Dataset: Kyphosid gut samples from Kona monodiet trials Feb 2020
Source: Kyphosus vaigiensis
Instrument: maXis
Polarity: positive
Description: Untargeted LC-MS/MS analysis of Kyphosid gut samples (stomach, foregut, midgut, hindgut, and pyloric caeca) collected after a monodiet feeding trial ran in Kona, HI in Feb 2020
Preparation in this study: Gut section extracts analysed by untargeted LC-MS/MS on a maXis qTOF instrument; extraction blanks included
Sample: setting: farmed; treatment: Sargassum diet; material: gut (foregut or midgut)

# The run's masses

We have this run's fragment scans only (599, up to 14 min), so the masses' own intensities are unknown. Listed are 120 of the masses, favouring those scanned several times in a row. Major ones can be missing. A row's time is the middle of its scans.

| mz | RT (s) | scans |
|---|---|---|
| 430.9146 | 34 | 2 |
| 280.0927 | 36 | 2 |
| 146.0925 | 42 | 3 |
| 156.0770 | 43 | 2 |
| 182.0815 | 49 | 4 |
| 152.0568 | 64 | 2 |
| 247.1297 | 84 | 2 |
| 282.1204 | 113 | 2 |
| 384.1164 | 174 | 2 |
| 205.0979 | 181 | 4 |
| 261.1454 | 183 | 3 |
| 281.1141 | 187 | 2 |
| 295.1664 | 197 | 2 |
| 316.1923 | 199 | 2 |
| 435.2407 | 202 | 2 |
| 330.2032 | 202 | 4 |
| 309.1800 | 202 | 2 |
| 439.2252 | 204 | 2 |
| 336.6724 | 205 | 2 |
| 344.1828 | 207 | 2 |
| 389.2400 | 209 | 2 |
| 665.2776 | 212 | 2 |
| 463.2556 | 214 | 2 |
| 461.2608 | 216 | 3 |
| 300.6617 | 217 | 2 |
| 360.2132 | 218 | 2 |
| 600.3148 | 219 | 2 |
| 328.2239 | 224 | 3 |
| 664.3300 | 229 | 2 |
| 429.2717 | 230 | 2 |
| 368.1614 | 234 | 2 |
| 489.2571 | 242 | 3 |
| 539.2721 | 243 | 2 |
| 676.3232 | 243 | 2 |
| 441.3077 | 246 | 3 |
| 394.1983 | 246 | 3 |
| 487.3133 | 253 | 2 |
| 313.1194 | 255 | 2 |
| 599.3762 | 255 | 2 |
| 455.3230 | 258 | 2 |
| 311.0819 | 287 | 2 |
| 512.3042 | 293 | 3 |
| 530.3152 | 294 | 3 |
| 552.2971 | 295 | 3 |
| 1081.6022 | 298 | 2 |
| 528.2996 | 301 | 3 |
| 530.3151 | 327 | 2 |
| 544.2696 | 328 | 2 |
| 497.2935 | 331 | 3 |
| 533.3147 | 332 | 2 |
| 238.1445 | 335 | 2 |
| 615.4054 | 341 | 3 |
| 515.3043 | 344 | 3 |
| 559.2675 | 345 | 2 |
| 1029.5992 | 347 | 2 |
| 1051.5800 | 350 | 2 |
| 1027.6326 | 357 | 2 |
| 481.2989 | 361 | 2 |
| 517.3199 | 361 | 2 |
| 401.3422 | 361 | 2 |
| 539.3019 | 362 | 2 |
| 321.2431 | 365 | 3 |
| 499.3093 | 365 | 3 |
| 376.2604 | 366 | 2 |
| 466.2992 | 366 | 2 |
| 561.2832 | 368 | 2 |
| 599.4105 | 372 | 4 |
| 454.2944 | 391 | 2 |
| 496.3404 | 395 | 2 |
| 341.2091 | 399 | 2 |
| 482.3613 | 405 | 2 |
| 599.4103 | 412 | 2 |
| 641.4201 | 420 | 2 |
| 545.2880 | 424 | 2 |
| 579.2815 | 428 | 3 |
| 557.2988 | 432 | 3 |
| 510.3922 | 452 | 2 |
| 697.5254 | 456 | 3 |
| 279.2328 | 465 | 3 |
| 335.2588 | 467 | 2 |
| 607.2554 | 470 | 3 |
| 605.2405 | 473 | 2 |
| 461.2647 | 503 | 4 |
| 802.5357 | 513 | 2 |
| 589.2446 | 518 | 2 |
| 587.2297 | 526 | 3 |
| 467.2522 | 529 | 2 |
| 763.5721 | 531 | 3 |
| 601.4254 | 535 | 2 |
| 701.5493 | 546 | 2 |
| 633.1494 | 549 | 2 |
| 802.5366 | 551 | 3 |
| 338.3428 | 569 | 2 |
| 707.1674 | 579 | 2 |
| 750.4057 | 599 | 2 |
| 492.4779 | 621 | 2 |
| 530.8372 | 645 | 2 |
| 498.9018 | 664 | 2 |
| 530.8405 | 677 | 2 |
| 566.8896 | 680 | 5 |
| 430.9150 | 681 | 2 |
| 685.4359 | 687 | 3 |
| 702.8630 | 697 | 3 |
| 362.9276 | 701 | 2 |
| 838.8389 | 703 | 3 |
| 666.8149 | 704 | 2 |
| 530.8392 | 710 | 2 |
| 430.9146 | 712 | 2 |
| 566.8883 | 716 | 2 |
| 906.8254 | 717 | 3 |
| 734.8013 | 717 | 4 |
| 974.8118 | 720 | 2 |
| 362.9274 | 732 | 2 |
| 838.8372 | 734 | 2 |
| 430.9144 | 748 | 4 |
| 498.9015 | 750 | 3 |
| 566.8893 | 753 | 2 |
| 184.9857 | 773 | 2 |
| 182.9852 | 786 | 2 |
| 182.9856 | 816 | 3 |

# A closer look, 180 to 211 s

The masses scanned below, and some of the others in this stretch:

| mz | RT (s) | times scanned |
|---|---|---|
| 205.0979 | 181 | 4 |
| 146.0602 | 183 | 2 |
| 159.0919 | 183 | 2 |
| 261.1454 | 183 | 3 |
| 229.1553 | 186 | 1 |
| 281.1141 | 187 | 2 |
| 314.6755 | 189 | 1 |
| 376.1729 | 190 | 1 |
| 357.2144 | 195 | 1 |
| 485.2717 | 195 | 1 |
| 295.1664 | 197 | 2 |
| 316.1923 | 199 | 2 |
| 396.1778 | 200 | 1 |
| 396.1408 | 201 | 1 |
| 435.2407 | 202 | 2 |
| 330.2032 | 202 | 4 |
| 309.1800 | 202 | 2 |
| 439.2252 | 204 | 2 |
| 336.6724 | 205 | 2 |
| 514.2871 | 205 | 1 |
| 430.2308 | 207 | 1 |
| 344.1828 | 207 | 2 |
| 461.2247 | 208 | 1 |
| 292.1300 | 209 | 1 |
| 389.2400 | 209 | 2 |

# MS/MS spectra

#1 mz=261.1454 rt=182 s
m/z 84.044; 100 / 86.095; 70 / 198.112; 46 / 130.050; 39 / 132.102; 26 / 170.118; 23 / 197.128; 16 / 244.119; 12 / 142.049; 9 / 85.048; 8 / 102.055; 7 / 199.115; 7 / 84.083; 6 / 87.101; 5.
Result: Level 2: gamma-Glutamylleucine | C11H20N2O5 | [M+H]+ | CC(C)CC(NC(=O)CCC(N)C(=O)O)C(=O)O No standard was run, so an isomer is possible.
Annotated peaks:
- 198.112 C10H16NO3+ loss of CH5NO2
- 197.128 C10H17N2O2+ loss of CH2O2 + H2O
- 170.118 C9H16NO2+ loss of C2H5NO3
- 142.049 C6H8NO3+
- 132.102 C6H14NO2+
- 130.050 C5H8NO3+
- 86.095 C5H12N+
- 84.044 C4H6NO+

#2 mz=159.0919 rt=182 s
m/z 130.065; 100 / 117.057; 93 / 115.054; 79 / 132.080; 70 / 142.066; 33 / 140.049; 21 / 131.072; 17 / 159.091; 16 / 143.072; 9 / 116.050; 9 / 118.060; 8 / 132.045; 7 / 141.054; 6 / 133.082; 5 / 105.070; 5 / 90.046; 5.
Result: C10H11N2+; most likely C10H10N2 as [M+H]+. No structure assigned. Confidence 0.94.
Possible structures for C10H10N2 [M+H]+ (probability):
- 1,2,3,4-tetrahydropyrrolo[2,3-b]indole, c1ccc2c3c([nH]c2c1)NCC3, p=0.39
- 3-(aziridin-2-yl)-1H-indole, c1ccc2c(C3CN3)c[nH]c2c1, p=0.10
- 2-(1H-indol-3-yl)ethanimine, N=CCc1c[nH]c2ccccc12, p=0.06
- none of these, p=0.45
Annotated peaks:
- 159.091 precursor
- 142.066 C10H8N+ loss of NH3
- 132.080 C9H10N+ loss of HCN
- 131.072 C9H9N+•
- 130.065 C9H8N+ loss of CH3N
- 117.057 C8H7N+•
- 115.054 C9H7+ loss of CH4N2
- 105.070 C8H9+ loss of C2H2N2

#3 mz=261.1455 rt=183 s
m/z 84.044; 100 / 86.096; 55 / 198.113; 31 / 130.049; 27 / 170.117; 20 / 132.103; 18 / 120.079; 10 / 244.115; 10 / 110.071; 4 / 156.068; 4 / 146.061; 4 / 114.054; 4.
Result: Level 2: gamma-Glutamylleucine | C11H20N2O5 | [M+H]+ | CC(C)CC(NC(=O)CCC(N)C(=O)O)C(=O)O Stereochemistry is not determined. Belongs to Organic acids and derivatives / Carboxylic acids and derivatives.
Annotated peaks:
- 170.117 C9H16NO2+ loss of C2H5NO3
- 130.049 C5H8NO3+
- 86.096 C5H12N+
- 84.044 C4H6NO+

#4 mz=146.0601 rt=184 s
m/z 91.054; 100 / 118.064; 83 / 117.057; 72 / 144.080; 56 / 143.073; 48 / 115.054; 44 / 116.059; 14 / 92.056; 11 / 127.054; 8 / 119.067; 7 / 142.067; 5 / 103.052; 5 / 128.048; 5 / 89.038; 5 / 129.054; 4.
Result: Composition C9H8NO+; not identified further. Confidence 1.00. Class: Indoles and derivatives. May be an in-source fragment.
Annotated peaks:
- 118.064 C8H8N+ loss of CO
- 117.057 C8H7N+•
- 91.054 C7H7+ loss of C2HNO
- 89.038 C7H5+ loss of C2H3NO

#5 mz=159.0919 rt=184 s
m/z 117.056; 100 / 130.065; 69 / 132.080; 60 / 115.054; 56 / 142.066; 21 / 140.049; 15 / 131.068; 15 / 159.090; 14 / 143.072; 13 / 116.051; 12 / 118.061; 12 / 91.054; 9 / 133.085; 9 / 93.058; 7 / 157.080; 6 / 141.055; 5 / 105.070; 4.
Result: C10H11N2+; most likely C10H10N2 as [M+H]+. No structure assigned. Confidence 0.94. Class: Indoles and derivatives.
Possible structures for C10H10N2 [M+H]+ (probability):
- 1,2,3,4-tetrahydropyrrolo[2,3-b]indole, c1ccc2c3c([nH]c2c1)NCC3, p=0.39
- 3-(aziridin-2-yl)-1H-indole, c1ccc2c(C3CN3)c[nH]c2c1, p=0.10
- 2-(1H-indol-3-yl)ethanimine, N=CCc1c[nH]c2ccccc12, p=0.06
- none of these, p=0.45
Annotated peaks:
- 159.090 precursor
- 143.072 C10H9N+•
- 142.066 C10H8N+ loss of NH3
- 132.080 C9H10N+ loss of HCN
- 130.065 C9H8N+ loss of CH3N
- 117.056 C8H7N+•
- 115.054 C9H7+ loss of CH4N2
- 105.070 C8H9+ loss of C2H2N2
- 91.054 C7H7+ loss of C3H4N2

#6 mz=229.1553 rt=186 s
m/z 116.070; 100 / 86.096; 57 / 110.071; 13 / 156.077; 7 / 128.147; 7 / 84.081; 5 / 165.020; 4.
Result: Tentatively H-Ile-Pro-OH, CCC(C)C(N)C(=O)N1CCCC1C(=O)O or a related isomer (C11H20N2O3, [M+H]+). Confidence 0.50. Class: Carboxylic acids and derivatives.
Possible structures for C11H20N2O3 [M+H]+ (probability):
- H-Ile-Pro-OH, CCC(C)C(N)C(=O)N1CCCC1C(=O)O, p=0.18
- Leucylproline, CC(C)CC(N)C(=O)N1CCCC1C(=O)O, p=0.14
- none of these, p=0.68
Annotated peaks:
- 116.070 C5H10NO2+
- 86.096 C5H12N+
- 84.081 C5H10N+

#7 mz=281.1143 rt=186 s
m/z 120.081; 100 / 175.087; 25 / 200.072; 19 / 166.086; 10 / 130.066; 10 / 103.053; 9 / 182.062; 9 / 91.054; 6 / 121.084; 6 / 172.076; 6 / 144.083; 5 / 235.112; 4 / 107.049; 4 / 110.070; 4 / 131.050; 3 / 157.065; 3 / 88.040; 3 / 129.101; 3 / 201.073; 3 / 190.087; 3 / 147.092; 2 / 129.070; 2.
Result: [M+H]+ of Asp-Phe (C13H16N2O5); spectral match. NC(CC(=O)O)C(O)=NC(Cc1ccccc1)C(=O)O Isomers are not excluded. Class: Organic acids and derivatives / Carboxylic acids and derivatives.
Annotated peaks:
- 190.087 C11H12NO2+ loss of C2H5NO3
- 175.087 C10H11N2O+
- 166.086 C9H12NO2+
- 157.065 C11H9O+
- 131.050 C9H7O+
- 129.070 C10H9+
- 120.081 C8H10N+ phenylalanine immonium
- 107.049 C7H7O+
- 91.054 C7H7+ benzyl/tropylium

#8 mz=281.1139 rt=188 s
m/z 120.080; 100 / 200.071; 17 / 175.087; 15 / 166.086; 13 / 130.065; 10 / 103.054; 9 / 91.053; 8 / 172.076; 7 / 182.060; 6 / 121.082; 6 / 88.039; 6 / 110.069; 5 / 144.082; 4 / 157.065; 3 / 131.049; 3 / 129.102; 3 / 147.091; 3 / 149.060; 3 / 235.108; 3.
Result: [M+H]+ of Asp-Phe (C13H16N2O5); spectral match. NC(CC(=O)O)C(O)=NC(Cc1ccccc1)C(=O)O Stereochemistry is not determined.
Annotated peaks:
- 235.108 C12H15N2O3+ loss of CH2O2
- 200.071 C12H10NO2+
- 182.060 C12H8NO+
- 175.087 C10H11N2O+
- 172.076 C11H10NO+
- 166.086 C9H12NO2+
- 157.065 C11H9O+
- 149.060 C9H9O2+
- 131.049 C9H7O+
- 130.065 C9H8N+
- 120.080 C8H10N+ phenylalanine immonium
- 103.054 C8H7+
- 91.053 C7H7+ benzyl/tropylium
- 88.039 C3H6NO2+

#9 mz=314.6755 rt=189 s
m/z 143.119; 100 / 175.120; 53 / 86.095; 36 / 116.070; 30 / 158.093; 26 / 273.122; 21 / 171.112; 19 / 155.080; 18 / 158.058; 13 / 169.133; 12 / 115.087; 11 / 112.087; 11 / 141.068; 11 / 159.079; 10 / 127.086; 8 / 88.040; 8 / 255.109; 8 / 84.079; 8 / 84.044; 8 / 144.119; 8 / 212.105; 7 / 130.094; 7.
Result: Fragments with one fitting formula: 112.087 C5H10N3+, 88.040 C3H6NO2+, 84.044 C4H6NO+. No formula scored well. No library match.

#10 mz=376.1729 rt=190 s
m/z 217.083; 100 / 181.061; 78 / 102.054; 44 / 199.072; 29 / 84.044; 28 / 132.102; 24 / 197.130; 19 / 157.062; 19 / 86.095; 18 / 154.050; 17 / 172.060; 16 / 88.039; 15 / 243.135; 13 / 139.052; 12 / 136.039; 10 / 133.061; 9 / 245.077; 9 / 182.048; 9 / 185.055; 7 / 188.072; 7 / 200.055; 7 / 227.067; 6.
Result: C15H26N3O8+; most likely C15H25N3O8 as [M+H]+. No structure assigned. Confidence 0.97. Class: Polypeptides.
Possible structures for C15H25N3O8 [M+H]+ (probability):
- Asp-Glu-Leu, CC(C)CC(NC(=O)C(CCC(=O)O)NC(=O)C(N)CC(=O)O)C(=O)O, p=0.10
- Asp-Glu-Ile, CCC(C)C(NC(=O)C(CCC(=O)O)NC(=O)C(N)CC(=O)O)C(=O)O, p=0.07
- Glu-Asp-Ile, CCC(C)C(NC(=O)C(CC(=O)O)NC(=O)C(N)CCC(=O)O)C(=O)O, p=0.04
- none of these, p=0.79
Annotated peaks:
- 245.077 C9H13N2O6+
- 227.067 C9H11N2O5+
- 200.055 C8H10NO5+
- 199.072 C8H11N2O4+
- 185.055 C7H9N2O4+
- 181.061 C8H9N2O3+
- 172.060 C7H10NO4+
- 154.050 C7H8NO3+
- 136.039 C7H6NO2+
- 133.061 C4H9N2O3+
- 132.102 C6H14NO2+
- 102.054 C4H8NO2+
- 88.039 C3H6NO2+
- 86.095 C5H12N+
- 84.044 C4H6NO+

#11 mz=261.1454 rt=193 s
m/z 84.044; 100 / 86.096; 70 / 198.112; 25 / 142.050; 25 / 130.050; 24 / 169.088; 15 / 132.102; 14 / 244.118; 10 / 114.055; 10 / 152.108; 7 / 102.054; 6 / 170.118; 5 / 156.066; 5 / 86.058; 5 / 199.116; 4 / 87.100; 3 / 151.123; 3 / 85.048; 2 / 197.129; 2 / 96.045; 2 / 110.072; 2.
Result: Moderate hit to gamma-Glutamylleucine, CC(C)CC(NC(=O)CCC(N)C(=O)O)C(=O)O; C11H20N2O5 as [M+H]+. The formula is firmer than the structure. Class: Organic acids and derivatives / Carboxylic acids and derivatives.
Annotated peaks:
- 198.112 C10H16NO3+ loss of CH5NO2
- 197.129 C10H17N2O2+ loss of CH2O2 + H2O
- 170.118 C9H16NO2+ loss of C2H5NO3
- 142.050 C6H8NO3+
- 132.102 C6H14NO2+
- 130.050 C5H8NO3+
- 114.055 C5H8NO2+
- 86.096 C5H12N+
- 84.044 C4H6NO+

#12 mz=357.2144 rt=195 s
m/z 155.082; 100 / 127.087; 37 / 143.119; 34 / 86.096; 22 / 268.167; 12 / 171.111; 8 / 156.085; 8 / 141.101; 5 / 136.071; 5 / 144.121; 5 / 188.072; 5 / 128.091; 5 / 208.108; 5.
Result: C16H29N4O5+; most likely C16H28N4O5 as [M+H]+. No structure assigned. Confidence 0.97.
Possible structures for C16H28N4O5 [M+H]+ (probability):
- CC(C)CC(NC(=O)CNC(=O)C1CCCN1)C(=O)NC(C)C(=O)O (in silico), p=0.09
- CCC(C)C(NC(=O)CNC(=O)C1CCCN1)C(=O)NC(C)C(=O)O (in silico), p=0.08
- none of these, p=0.83
Annotated peaks:
- 208.108 C10H14N3O2+
- 155.082 C7H11N2O2+
- 141.101 C7H13N2O+
- 136.071 C3H10N3O3+
- 127.087 C6H11N2O+
- 86.096 C5H12N+

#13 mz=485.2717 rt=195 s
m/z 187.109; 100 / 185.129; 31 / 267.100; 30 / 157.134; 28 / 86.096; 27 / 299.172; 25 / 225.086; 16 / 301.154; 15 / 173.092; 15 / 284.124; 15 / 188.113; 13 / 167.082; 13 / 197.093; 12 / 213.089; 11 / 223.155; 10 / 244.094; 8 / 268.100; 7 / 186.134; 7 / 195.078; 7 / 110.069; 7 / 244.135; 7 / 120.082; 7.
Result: C21H37N6O7+; most likely C21H36N6O7 as [M+H]+. No structure assigned.

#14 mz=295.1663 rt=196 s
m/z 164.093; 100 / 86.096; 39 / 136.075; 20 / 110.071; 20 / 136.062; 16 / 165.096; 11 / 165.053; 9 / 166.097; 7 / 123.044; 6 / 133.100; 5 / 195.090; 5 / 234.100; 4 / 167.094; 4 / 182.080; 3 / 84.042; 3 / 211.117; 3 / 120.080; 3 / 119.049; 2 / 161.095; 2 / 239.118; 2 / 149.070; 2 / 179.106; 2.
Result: Tentatively H-Leu-Tyr-OH, CC(C)CC(N)C(=O)NC(Cc1ccc(O)cc1)C(=O)O or a related isomer (C15H22N2O4, [M+H]+). Confidence 0.69.
Possible structures for C15H22N2O4 [M+H]+ (probability):
- H-Leu-Tyr-OH, CC(C)CC(N)C(=O)NC(Cc1ccc(O)cc1)C(=O)O, p=0.14
- Ile-Tyr, CCC(C)C(N)C(=O)NC(Cc1ccc(O)cc1)C(=O)O, p=0.08
- 2-(6-aminohexanoylamino)-3-(4-hydroxyphenyl)propanoic acid, NCCCCCC(=O)NC(Cc1ccc(O)cc1)C(=O)O, p=0.04
- none of these, p=0.74
Annotated peaks:
- 165.053 C9H9O3+
- 164.093 C9H12N2O+•
- 136.075 C8H10NO+
- 136.062 C7H8N2O+•
- 133.100 C10H13+
- 123.044 C7H7O2+
- 86.096 C5H12N+

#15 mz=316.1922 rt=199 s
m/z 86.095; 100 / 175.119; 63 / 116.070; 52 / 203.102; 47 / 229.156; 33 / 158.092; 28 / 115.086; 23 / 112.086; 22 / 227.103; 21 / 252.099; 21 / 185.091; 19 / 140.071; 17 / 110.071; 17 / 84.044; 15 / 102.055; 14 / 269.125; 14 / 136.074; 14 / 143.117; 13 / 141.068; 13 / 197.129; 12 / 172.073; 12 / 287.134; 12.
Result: Best ion formula, uncertain: C19H26NO3+. This spectrum alone may not be enough to confirm it. Some main peaks are unassigned, so the spectrum may be mixed.

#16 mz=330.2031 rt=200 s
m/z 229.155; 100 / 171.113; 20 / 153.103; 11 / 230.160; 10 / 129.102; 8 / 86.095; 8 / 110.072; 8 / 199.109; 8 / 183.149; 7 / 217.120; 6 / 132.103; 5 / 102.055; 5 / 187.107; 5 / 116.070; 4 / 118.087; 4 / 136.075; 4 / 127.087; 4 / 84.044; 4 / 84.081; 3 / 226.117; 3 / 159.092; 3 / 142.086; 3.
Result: Composition C15H28N3O5+; not identified further. A better scan would help confirm this.

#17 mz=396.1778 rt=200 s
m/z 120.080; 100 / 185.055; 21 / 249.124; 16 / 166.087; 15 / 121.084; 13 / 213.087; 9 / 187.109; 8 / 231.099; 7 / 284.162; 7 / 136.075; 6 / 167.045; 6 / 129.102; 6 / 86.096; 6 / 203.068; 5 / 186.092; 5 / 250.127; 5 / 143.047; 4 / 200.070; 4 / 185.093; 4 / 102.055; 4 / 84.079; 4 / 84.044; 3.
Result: C18H26N3O7+; most likely C18H25N3O7 as [M+H]+. No structure assigned. Confidence 0.96.
Possible structures for C18H25N3O7 [M+H]+ (probability):
- Phe-Glu-Thr, CC(O)C(NC(=O)C(CCC(=O)O)NC(=O)C(N)Cc1ccccc1)C(=O)O, p=0.06
- Glu-Phe-Thr, CC(O)C(NC(=O)C(Cc1ccccc1)NC(=O)C(N)CCC(=O)O)C(=O)O, p=0.05
- none of these, p=0.89
Annotated peaks:
- 249.124 C13H17N2O3+
- 213.087 C9H13N2O4+
- 200.070 C12H10NO2+
- 186.092 C12H12NO+
- 185.055 C7H9N2O4+
- 167.045 C7H7N2O3+
- 166.087 C9H12NO2+
- 136.075 C8H10NO+
- 129.102 C6H13N2O+
- 120.080 C8H10N+
- 86.096 C5H12N+

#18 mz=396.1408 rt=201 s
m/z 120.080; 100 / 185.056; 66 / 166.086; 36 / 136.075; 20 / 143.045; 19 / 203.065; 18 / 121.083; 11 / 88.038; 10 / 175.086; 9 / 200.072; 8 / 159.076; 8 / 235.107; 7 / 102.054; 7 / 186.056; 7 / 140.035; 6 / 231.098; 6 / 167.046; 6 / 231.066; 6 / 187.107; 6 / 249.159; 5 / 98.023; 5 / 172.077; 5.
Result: Tentatively Asp-Asp-Phe, NC(CC(=O)O)C(=O)NC(CC(=O)O)C(=O)NC(Cc1ccccc1)C(=O)O or a related isomer (C17H21N3O8, [M+H]+). Confidence 0.62. Class: Polypeptides.
Annotated peaks:
- 249.159 C14H21N2O2+
- 235.107 C12H15N2O3+
- 231.098 C9H15N2O5+
- 231.066 C13H11O4+
- 203.065 C7H11N2O5+
- 187.107 C8H15N2O3+
- 185.056 C7H9N2O4+
- 175.086 C10H11N2O+
- 166.086 C9H12NO2+
- 159.076 C6H11N2O3+
- 143.045 C5H7N2O3+
- 136.075 C8H10NO+
- 120.080 C8H10N+
- 102.054 C4H8NO2+
- 98.023 C4H4NO2+

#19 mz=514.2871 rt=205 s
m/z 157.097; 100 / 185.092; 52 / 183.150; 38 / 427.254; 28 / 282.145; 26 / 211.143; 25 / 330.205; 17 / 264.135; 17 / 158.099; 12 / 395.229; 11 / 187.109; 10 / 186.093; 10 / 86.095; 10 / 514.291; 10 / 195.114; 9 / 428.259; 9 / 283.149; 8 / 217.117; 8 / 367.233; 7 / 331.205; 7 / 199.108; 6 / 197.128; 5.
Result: C23H40N5O8+; most likely C23H39N5O8 as [M+H]+. No structure assigned. Confidence 0.79. Class: Polypeptides.
Possible structures for C23H39N5O8 [M+H]+ (probability):
- CCC(C)C(NC(=O)C1CCCN1C(=O)C1CCCN1C(=O)C(N)CO)C(=O)NC(C(=O)O)C(C)O (in silico), p=0.10
- CC(C)CC(NC(=O)C1CCCN1C(=O)C1CCCN1C(=O)C(N)CO)C(=O)NC(C(=O)O)C(C)O (in silico), p=0.06
- none of these, p=0.84
Annotated peaks:
- 514.291 precursor
- 427.254 C20H35N4O6+ loss of C3H5NO2
- 395.229 C19H31N4O5+
- 330.205 C20H28NO3+
- 282.145 C13H20N3O4+
- 217.117 C9H17N2O4+
- 211.143 C11H19N2O2+
- 197.128 C10H17N2O2+
- 185.092 C8H13N2O3+
- 183.150 C10H19N2O+
- 157.097 C7H13N2O2+

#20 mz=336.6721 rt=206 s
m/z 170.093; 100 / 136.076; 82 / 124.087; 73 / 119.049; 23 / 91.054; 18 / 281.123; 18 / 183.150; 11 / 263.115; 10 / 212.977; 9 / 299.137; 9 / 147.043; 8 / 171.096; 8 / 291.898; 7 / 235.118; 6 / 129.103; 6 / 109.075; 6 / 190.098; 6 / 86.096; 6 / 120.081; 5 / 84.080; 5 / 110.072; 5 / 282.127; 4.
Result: Fragments with one fitting formula: 136.076 C8H10NO+, 124.087 C6H10N3+, 120.081 C8H10N+, 91.054 C7H7+, 84.080 C5H10N+. Often a marker: 136.076 (tyrosine immonium), 91.054 (benzyl or tropylium); isomers are possible. No formula scored well. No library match.

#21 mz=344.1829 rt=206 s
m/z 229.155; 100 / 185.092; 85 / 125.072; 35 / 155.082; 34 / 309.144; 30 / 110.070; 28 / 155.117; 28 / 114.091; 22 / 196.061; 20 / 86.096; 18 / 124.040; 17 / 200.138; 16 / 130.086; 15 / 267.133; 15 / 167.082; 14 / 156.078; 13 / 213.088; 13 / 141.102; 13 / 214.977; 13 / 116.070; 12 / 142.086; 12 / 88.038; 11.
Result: C15H26N3O6+; most likely C15H25N3O6 as [M+H]+. No structure assigned. Confidence 0.94.
Possible structures for C15H25N3O6 [M+H]+ (probability):
- Asp-Pro-Ile, CCC(C)C(NC(=O)C1CCCN1C(=O)C(N)CC(=O)O)C(=O)O, p=0.16
- Asp-Pro-Leu, CC(C)CC(NC(=O)C1CCCN1C(=O)C(N)CC(=O)O)C(=O)O, p=0.12
- none of these, p=0.72
Annotated peaks:
- 309.144 C15H21N2O5+ loss of H2O + NH3
- 267.133 C13H19N2O4+ loss of C2H7NO2
- 229.155 C11H21N2O3+
- 213.088 C12H11N3O+•
- 200.138 C9H18N3O2+
- 196.061 C9H10NO4+
- 185.092 C8H13N2O3+
- 155.117 C8H15N2O+
- 155.082 C7H11N2O2+
- 142.086 C7H12NO2+
- 141.102 C7H13N2O+
- 130.086 C6H12NO2+
- 125.072 C6H9N2O+
- 124.040 C6H6NO2+
- 116.070 C5H10NO2+
- 114.091 C6H12NO+
- 110.070 C5H8N3+
- 86.096 C5H12N+

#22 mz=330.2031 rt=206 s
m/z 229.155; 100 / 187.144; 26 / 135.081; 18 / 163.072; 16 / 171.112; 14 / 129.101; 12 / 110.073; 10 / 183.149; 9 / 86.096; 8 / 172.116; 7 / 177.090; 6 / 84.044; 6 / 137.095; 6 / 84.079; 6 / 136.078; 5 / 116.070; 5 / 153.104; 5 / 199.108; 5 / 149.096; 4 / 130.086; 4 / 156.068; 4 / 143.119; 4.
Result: Composition C15H28N3O5+; not identified further. Confidence 1.00.
Annotated peaks:
- 229.155 C11H21N2O3+
- 199.108 C9H15N2O3+
- 187.144 C9H19N2O2+
- 183.149 C10H19N2O+
- 171.112 C8H15N2O2+
- 149.096 C10H13O+
- 137.095 C9H13O+
- 135.081 C9H11O+
- 130.086 C6H12NO2+
- 129.101 C6H13N2O+
- 116.070 C5H10NO2+
- 86.096 C5H12N+
- 84.044 C4H6NO+

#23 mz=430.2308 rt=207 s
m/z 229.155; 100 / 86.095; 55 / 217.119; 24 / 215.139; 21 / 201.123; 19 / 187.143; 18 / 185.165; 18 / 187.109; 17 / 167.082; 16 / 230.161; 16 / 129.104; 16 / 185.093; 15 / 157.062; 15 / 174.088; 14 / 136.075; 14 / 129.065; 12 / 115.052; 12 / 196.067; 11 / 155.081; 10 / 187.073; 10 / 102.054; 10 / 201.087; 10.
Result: C18H32N5O7+; most likely C18H31N5O7 as [M+H]+. No structure assigned. A better scan would help confirm this. Confidence 0.87.
Annotated peaks:
- 229.155 C11H21N2O3+
- 215.139 C10H19N2O3+
- 201.123 C9H17N2O3+
- 201.087 C8H13N2O4+
- 187.143 C9H19N2O2+
- 185.165 C10H21N2O+
- 155.081 C7H11N2O2+
- 136.075 C8H10NO+
- 102.054 C4H8NO2+

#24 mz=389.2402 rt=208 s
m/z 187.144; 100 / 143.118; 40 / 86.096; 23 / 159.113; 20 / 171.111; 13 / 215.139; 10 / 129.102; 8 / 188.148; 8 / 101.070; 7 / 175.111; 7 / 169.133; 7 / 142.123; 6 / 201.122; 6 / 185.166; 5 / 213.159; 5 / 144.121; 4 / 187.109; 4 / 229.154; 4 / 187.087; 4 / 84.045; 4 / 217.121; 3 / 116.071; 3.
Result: C17H33N4O6+; most likely C17H32N4O6 as [M+H]+. No structure assigned. Confidence 0.97.
Annotated peaks:
- 215.139 C10H19N2O3+
- 213.159 C11H21N2O2+
- 201.122 C9H17N2O3+
- 187.144 C9H19N2O2+
- 175.111 C12H15O+
- 169.133 C9H17N2O+
- 159.113 C7H15N2O2+
- 143.118 C7H15N2O+
- 142.123 C8H16NO+
- 129.102 C6H13N2O+
- 101.070 C4H9N2O+
- 86.096 C5H12N+

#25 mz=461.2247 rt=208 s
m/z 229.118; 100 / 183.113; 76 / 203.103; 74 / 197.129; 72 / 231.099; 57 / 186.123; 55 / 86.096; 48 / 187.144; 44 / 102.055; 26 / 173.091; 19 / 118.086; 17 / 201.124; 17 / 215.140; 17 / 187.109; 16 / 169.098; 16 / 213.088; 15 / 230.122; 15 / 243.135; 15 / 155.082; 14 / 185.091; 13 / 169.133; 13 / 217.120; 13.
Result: C19H33N4O9+; most likely C19H32N4O9 as [M+H]+. No structure assigned. A better scan would help confirm this. Confidence 0.86.
Annotated peaks:
- 231.099 C12H13N3O2+•
- 229.118 C10H17N2O4+
- 217.120 C12H15N3O+•
- 203.103 C8H15N2O4+
- 201.124 C9H17N2O3+
- 197.129 C10H17N2O2+
- 187.144 C9H19N2O2+
- 186.123 C8H16N3O2+
- 185.091 C8H13N2O3+
- 183.113 C9H15N2O2+
- 173.091 C7H13N2O3+
- 169.133 C9H17N2O+
- 169.098 C8H13N2O2+
- 155.082 C7H11N2O2+
- 118.086 C5H12NO2+
- 102.055 C4H8NO2+
- 86.096 C5H12N+

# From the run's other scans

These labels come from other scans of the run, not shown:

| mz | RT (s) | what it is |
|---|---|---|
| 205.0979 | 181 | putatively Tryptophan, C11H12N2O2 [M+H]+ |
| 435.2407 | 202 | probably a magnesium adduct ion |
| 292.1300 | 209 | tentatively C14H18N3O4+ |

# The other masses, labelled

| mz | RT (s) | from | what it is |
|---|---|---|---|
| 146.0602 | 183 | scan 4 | C9H8NO+ |
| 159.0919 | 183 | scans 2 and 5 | probably C10H10N2 [M+H]+ |
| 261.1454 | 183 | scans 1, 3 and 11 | putatively gamma-Glutamylleucine or an isomer, C11H20N2O5 [M+H]+ |
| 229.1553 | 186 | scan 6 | tentatively H-Ile-Pro-OH or an isomer, C11H20N2O3 [M+H]+ |
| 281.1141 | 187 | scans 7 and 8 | putatively Asp-Phe, C13H16N2O5 [M+H]+ |
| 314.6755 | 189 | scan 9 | unknown |
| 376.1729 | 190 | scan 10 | probably C15H25N3O8 [M+H]+ |
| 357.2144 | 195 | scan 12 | probably C16H28N4O5 [M+H]+ |
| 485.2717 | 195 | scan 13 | probably C21H36N6O7 [M+H]+ |
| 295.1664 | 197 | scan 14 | tentatively H-Leu-Tyr-OH or an isomer, C15H22N2O4 [M+H]+ |
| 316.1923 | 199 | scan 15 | tentatively C19H26NO3+ (the spectrum may be mixed) |
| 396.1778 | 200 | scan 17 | probably C18H25N3O7 [M+H]+ |
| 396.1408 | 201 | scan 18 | tentatively Asp-Asp-Phe or an isomer, C17H21N3O8 [M+H]+ |
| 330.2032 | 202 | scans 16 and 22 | probably C15H28N3O5+ |
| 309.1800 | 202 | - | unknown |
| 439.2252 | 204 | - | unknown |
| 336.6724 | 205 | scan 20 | unknown |
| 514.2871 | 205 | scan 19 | probably C23H39N5O8 [M+H]+ |
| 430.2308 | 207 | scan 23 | probably C18H31N5O7 [M+H]+ |
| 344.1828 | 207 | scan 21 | probably C15H25N3O6 [M+H]+ |
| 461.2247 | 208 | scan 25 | probably C19H32N4O9 [M+H]+ |
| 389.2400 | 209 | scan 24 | probably C17H32N4O6 [M+H]+ |